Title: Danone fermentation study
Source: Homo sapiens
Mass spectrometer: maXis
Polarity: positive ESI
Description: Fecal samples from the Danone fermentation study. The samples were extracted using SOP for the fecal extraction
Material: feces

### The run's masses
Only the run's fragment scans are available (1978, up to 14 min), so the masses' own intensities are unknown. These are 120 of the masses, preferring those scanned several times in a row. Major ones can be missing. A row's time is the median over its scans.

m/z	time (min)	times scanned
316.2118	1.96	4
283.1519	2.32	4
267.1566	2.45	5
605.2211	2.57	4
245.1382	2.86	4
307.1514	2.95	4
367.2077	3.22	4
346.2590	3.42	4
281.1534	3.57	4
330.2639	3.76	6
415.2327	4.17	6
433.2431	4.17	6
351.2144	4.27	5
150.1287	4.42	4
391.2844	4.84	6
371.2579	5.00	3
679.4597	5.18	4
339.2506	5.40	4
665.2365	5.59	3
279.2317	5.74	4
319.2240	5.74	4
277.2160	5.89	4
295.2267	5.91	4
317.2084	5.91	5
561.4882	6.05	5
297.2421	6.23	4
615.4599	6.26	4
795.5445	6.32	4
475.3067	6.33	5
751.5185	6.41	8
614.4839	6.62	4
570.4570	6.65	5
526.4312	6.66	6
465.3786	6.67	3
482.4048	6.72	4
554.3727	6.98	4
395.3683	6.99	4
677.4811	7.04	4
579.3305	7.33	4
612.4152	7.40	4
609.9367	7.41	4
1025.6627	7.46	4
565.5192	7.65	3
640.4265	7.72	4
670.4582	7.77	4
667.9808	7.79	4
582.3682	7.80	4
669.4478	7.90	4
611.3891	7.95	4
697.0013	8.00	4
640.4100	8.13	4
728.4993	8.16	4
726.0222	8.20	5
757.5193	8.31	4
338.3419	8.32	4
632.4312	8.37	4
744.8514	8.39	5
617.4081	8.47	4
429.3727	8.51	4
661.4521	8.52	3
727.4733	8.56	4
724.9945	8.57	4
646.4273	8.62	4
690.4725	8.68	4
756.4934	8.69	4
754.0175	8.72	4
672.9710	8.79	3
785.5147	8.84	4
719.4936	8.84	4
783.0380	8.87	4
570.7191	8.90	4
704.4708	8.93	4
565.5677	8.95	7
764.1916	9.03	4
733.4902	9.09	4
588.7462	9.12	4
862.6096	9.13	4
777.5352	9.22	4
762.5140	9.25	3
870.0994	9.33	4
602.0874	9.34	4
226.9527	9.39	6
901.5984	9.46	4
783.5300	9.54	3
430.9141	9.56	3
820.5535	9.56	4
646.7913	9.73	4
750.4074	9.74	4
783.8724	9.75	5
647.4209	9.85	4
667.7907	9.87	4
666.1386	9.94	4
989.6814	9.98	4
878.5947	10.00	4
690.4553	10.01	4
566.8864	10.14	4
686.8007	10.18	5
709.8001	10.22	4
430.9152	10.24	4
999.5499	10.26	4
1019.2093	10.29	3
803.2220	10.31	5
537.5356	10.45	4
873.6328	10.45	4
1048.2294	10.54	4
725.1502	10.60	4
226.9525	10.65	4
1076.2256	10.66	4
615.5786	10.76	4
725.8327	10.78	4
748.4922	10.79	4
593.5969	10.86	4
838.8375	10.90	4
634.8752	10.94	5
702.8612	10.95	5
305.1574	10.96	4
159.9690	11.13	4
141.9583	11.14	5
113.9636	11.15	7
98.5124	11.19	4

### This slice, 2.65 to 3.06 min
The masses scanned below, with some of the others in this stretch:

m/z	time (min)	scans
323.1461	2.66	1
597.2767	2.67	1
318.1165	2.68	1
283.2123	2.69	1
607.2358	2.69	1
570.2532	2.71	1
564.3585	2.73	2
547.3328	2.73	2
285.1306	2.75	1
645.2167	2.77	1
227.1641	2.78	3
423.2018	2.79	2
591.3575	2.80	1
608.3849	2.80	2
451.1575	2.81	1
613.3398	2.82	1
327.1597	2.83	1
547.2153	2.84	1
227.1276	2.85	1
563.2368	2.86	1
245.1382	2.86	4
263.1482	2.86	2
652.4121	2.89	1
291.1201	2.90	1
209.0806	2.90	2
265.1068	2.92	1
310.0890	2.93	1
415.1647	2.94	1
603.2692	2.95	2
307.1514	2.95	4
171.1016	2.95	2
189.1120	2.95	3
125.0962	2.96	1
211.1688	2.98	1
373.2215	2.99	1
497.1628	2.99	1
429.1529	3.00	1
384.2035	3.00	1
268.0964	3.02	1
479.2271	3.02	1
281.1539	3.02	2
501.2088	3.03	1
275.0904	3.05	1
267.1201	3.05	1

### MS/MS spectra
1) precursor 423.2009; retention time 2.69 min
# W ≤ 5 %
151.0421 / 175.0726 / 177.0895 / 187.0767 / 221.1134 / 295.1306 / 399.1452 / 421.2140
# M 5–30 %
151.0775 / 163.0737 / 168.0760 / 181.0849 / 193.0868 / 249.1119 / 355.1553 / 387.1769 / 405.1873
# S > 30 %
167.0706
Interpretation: Tentative composition C22H31O8+. Another ion of the same compound would help confirm this.
Peak assignments:
  167.0706 = C9H11O3+
  181.0849 = C10H13O3+
  193.0868 = C11H13O3+
  249.1119 = C14H17O4+
  355.1553 = C21H23O5+

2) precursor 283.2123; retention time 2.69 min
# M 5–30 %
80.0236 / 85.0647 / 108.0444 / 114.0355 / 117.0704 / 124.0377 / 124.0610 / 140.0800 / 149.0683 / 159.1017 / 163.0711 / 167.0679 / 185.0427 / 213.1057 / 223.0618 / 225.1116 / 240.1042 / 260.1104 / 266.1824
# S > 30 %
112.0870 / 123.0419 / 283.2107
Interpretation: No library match. No formula scored well. Fragments with one fitting formula: 108.0444 C6H6NO+, 80.0236 C3H2N3+.

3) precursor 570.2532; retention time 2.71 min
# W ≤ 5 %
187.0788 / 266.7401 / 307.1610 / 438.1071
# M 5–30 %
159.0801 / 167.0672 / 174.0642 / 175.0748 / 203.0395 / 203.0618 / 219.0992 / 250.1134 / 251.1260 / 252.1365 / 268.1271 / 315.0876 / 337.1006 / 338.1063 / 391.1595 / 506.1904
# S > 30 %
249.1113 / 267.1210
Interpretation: [M+NH4]+ of C27H36O12; probably Lyoniside, COc1cc(C2c3c(cc(OC)c(O)c3OC)CC(CO)C2COC2OCC(O)C(O)C2O)cc(OC)c1O or a near isomer. Likely class: Lignan glycosides.
Candidates for C27H36O12 [M+NH4]+, with the chance of each:
  Lyoniside, COc1cc(C2c3c(cc(OC)c(O)c3OC)CC(CO)C2COC2OCC(O)C(O)C2O)cc(OC)c1O 0.22
  COc1cc(C2c3c(cc(OC)c(OC4OCC(O)C(O)C4O)c3OC)CC(CO)C2CO)cc(OC)c1O 0.07
  something else 0.71
Peak assignments:
  159.0801 = C11H11O+
  175.0748 = C11H11O2+
  249.1113 = C14H17O4+
  267.1210 = C14H19O5+
  338.1063 = C12H20NO10+
  391.1595 = C17H27O10+

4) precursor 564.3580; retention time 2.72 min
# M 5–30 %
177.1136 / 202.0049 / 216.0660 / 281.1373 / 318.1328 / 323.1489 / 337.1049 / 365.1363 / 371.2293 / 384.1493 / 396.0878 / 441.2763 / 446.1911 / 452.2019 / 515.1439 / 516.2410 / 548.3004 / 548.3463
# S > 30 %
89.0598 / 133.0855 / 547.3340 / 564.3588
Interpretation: Likely dodecaethylene glycol, OCCOCCOCCOCCOCCOCCOCCOCCOCCOCCOCCOCCO (C24H50O13, [M+NH4]+).
Candidates for C24H50O13 [M+NH4]+, with the chance of each:
  dodecaethylene glycol, OCCOCCOCCOCCOCCOCCOCCOCCOCCOCCOCCOCCO 0.83
  something else 0.17
Peak assignments:
  89.0598 = C4H9O2+ (piece *CCOCCO)
  133.0855 = C6H13O3+ (piece *CCOCCOCCO)
  216.0660 = C12H10NO3+
  281.1373 = C15H21O5+
  371.2293 = C16H35O9+ (piece *OCCOCCOCCOCCOCCOCCOCCOCCO)
  547.3340 = C24H51O13+ (NH3 lost)
  564.3588 = C24H54NO13+ precursor

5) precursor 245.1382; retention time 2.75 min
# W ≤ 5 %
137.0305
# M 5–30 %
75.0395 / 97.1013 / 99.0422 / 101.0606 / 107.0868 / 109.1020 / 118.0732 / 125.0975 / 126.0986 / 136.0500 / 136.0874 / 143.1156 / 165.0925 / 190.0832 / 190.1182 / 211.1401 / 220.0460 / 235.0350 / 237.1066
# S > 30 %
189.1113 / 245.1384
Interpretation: Tentative composition C12H21O5+.

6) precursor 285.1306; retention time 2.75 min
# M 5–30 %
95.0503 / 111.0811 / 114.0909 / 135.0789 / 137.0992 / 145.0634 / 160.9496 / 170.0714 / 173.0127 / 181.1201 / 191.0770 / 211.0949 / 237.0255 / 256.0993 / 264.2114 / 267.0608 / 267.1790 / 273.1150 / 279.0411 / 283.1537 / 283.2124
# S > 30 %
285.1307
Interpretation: Tentative composition C12H22NaO6+. Another ion of the same compound would help confirm this.

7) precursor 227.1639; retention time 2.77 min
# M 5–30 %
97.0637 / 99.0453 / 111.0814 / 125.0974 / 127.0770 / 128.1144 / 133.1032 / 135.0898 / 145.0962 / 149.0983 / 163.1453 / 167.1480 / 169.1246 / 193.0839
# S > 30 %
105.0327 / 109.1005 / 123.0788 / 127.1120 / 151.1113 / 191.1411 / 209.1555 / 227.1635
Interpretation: Ion formula C13H23O3+; adduct and structure open.

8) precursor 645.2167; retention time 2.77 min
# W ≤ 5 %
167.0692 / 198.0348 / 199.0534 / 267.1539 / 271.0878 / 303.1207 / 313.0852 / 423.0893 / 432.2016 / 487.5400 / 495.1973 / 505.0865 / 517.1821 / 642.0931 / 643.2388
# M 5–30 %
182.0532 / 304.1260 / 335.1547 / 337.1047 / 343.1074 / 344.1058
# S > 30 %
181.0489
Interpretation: Likely formula C32H36O14 ([M+H]+, ion C32H37O14+). This scan alone may not settle the call.
Peak assignments:
  181.0489 = C9H9O4+
  313.0852 = C21H13O3+

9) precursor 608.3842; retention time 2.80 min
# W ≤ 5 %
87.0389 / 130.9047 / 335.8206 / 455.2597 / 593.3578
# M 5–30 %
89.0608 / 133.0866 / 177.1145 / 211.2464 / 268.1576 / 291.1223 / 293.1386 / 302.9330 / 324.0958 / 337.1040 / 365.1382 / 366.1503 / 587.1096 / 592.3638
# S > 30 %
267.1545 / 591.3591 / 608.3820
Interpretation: Ion formula C26H58NO14+; adduct and structure open. This scan alone may not settle the call.

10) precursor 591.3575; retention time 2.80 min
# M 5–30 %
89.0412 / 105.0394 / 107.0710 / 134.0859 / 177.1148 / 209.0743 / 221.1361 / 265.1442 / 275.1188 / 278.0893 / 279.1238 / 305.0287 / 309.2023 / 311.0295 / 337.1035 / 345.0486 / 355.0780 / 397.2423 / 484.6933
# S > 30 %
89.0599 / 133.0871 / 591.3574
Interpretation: Ion formula C26H55O14+; adduct and structure open.

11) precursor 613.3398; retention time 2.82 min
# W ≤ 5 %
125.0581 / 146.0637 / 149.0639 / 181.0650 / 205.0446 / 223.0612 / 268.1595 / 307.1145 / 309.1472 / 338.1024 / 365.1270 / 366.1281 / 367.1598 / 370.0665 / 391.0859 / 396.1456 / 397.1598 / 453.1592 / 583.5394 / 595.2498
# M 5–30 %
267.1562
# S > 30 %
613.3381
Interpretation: Ion formula C26H54NaO14+; adduct and structure open. Another ion of the same compound would help confirm this.

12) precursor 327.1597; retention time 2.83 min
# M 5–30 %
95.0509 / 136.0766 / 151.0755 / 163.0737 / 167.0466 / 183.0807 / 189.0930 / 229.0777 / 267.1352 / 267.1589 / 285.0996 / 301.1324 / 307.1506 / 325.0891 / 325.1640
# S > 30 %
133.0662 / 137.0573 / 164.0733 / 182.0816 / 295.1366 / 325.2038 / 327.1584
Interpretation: Tentative composition C20H23O4+. Some main peaks are unassigned, so the spectrum may be mixed.

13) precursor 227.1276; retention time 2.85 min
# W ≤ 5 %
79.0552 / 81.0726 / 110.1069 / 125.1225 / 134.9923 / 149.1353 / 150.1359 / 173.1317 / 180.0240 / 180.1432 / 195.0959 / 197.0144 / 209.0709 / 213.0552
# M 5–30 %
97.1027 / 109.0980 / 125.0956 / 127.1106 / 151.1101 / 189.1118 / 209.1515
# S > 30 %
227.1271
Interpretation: Tentative composition C12H19O4+.

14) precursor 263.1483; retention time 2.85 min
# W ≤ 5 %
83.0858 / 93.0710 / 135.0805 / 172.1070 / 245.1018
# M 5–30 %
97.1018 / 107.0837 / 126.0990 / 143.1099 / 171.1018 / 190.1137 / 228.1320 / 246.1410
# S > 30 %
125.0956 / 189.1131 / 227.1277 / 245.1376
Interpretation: Probably MG 9:1;O2, C12H22O6, as [M+H]+.
Peak assignments:
  97.1018 = C7H13+
  125.0956 = C8H13O+
  171.1018 = C9H15O3+ (C3H8O3 lost)
  189.1131 = C9H17O4+ (C3H6O2 lost)
  227.1277 = C12H19O4+ (2 H2O lost)
  245.1376 = C12H21O5+ (H2O lost)

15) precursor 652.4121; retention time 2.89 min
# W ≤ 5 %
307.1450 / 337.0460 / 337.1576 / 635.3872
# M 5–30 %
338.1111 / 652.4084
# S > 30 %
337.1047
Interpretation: Tentative composition C28H62NO15+. This scan alone may not settle the call.

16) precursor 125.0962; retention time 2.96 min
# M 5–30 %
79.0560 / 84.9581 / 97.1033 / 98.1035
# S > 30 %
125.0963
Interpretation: Tentative composition C8H13O+. May be an in-source fragment.

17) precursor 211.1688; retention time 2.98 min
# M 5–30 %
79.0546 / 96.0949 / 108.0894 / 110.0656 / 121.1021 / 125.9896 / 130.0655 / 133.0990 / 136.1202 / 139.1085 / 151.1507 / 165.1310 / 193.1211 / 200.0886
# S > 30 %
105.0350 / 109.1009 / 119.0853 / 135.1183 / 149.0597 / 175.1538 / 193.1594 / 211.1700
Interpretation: Ion formula C13H23O2+; adduct and structure open. May be an in-source fragment.

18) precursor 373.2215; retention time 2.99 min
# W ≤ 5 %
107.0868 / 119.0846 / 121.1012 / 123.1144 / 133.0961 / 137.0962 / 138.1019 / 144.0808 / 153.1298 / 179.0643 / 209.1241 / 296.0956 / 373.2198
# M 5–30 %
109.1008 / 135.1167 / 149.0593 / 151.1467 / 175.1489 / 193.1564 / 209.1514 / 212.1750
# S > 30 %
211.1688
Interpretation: [M+H]+ of C19H32O7; a weak lead is CC1=C(CCC(C)OC2OC(CO)C(O)C(O)C2O)C(C)(C)CC(=O)C1 or something close to it. Likely class: Fatty Acyls.
Peak assignments:
  109.1008 = C8H13+
  119.0846 = C9H11+
  121.1012 = C9H13+
  135.1167 = C10H15+
  137.0962 = C9H13O+
  149.0593 = C9H9O2+
  175.1489 = C13H19+
  211.1688 = C13H23O2+
  373.2198 = C19H33O7+ precursor

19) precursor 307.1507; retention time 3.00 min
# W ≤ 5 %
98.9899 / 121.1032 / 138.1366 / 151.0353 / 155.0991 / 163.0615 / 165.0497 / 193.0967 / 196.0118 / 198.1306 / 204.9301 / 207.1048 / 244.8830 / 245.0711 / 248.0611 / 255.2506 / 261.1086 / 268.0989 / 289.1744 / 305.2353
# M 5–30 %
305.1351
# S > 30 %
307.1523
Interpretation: Tentative composition C15H24NaO5+. This scan alone may not settle the call.

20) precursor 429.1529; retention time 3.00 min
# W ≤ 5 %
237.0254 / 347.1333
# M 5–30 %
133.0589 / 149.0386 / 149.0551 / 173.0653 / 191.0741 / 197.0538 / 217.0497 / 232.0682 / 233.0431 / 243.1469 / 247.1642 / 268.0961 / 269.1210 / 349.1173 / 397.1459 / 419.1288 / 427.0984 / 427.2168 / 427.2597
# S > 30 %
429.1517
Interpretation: Tentative composition C21H26NaO8+. This scan alone may not settle the call.

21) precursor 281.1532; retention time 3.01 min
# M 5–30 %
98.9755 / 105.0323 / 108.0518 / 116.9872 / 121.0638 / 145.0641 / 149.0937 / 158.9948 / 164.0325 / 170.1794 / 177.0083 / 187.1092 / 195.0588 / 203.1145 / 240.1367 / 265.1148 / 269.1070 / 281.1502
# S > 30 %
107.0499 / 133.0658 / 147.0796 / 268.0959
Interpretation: Ion formula C19H21O2+; adduct and structure open. This scan alone may not settle the call.

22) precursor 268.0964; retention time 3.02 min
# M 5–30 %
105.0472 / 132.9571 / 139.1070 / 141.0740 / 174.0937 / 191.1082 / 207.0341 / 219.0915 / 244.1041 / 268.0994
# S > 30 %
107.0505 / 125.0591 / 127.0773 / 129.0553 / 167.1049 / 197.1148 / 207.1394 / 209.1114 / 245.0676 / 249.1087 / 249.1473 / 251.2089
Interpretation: Tentative composition C16H14NO3+. This scan alone may not settle the call.

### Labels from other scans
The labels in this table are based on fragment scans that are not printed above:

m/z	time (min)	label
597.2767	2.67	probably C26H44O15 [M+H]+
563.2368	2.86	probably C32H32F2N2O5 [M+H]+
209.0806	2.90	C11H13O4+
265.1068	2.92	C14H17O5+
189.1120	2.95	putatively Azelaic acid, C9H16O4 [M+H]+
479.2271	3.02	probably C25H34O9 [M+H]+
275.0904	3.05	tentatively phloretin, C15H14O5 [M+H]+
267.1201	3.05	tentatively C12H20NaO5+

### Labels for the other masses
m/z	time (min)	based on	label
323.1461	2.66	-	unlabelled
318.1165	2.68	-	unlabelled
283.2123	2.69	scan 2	unlabelled
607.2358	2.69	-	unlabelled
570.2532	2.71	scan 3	likely Lyoniside or an isomer, C27H36O12 [M+NH4]+
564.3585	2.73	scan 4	likely dodecaethylene glycol, C24H50O13 [M+NH4]+, usually a lab contaminant
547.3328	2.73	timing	probably [M+H]+ of the molecule that gives 564.3585 (likely dodecaethylene glycol), usually a lab contaminant
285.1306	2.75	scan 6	tentatively C12H22NaO6+
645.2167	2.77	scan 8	probably C32H36O14 [M+H]+
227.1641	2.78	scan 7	probably C13H23O3+
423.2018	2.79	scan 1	tentatively C22H31O8+
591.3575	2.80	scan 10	probably C26H55O14+, in a PEG-type series, so probably a contaminant
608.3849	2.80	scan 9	probably C26H58NO14+
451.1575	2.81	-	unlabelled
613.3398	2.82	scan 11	probably C26H54NaO14+
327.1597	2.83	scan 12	tentatively C20H23O4+ (the spectrum may be mixed)
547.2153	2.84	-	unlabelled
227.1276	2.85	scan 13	tentatively C12H19O4+
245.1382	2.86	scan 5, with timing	probably [M+H-H2O]+ of the molecule that gives 263.1482 (likely MG 9:1;O2)
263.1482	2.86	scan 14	likely MG 9:1;O2, C12H22O6 [M+H]+
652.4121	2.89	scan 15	tentatively C28H62NO15+
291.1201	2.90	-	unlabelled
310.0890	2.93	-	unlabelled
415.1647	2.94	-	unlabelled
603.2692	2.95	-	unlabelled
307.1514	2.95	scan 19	tentatively C15H24NaO5+
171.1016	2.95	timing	probably [M+H-H2O]+ of the molecule that gives 189.1120 (putatively Azelaic acid)
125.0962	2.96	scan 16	tentatively C8H13O+
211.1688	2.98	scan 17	probably C13H23O2+
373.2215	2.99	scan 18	tentatively CC1=C(CCC(C)OC2OC(CO)C(O)C(O)C2O)C(C)(C)CC(=O)C1 or an isomer, C19H32O7 [M+H]+
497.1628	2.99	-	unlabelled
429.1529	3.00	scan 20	tentatively C21H26NaO8+
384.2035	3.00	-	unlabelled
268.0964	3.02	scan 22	tentatively C16H14NO3+
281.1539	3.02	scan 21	probably C19H21O2+
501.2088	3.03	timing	probably [M+Na]+ of the molecule that gives 479.2271 (C25H34O9)

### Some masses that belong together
- At 2.73 min, 2 masses probably come from one molecule, likely dodecaethylene glycol (C24H50O13), usually a lab contaminant: 564.3585 [M+NH4]+ and 547.3328 [M+H]+.
- At 2.86 min, 2 masses probably come from one molecule, likely MG 9:1;O2 (C12H22O6): 263.1482 [M+H]+ and 245.1382 [M+H-H2O]+.
- At 2.95 min, 2 masses probably come from one molecule, putatively Azelaic acid (C9H16O4): 189.1120 [M+H]+ and 171.1016 [M+H-H2O]+.
- At 3.02 min, 2 masses probably come from one molecule, C25H34O9: 479.2271 [M+H]+ and 501.2088 [M+Na]+.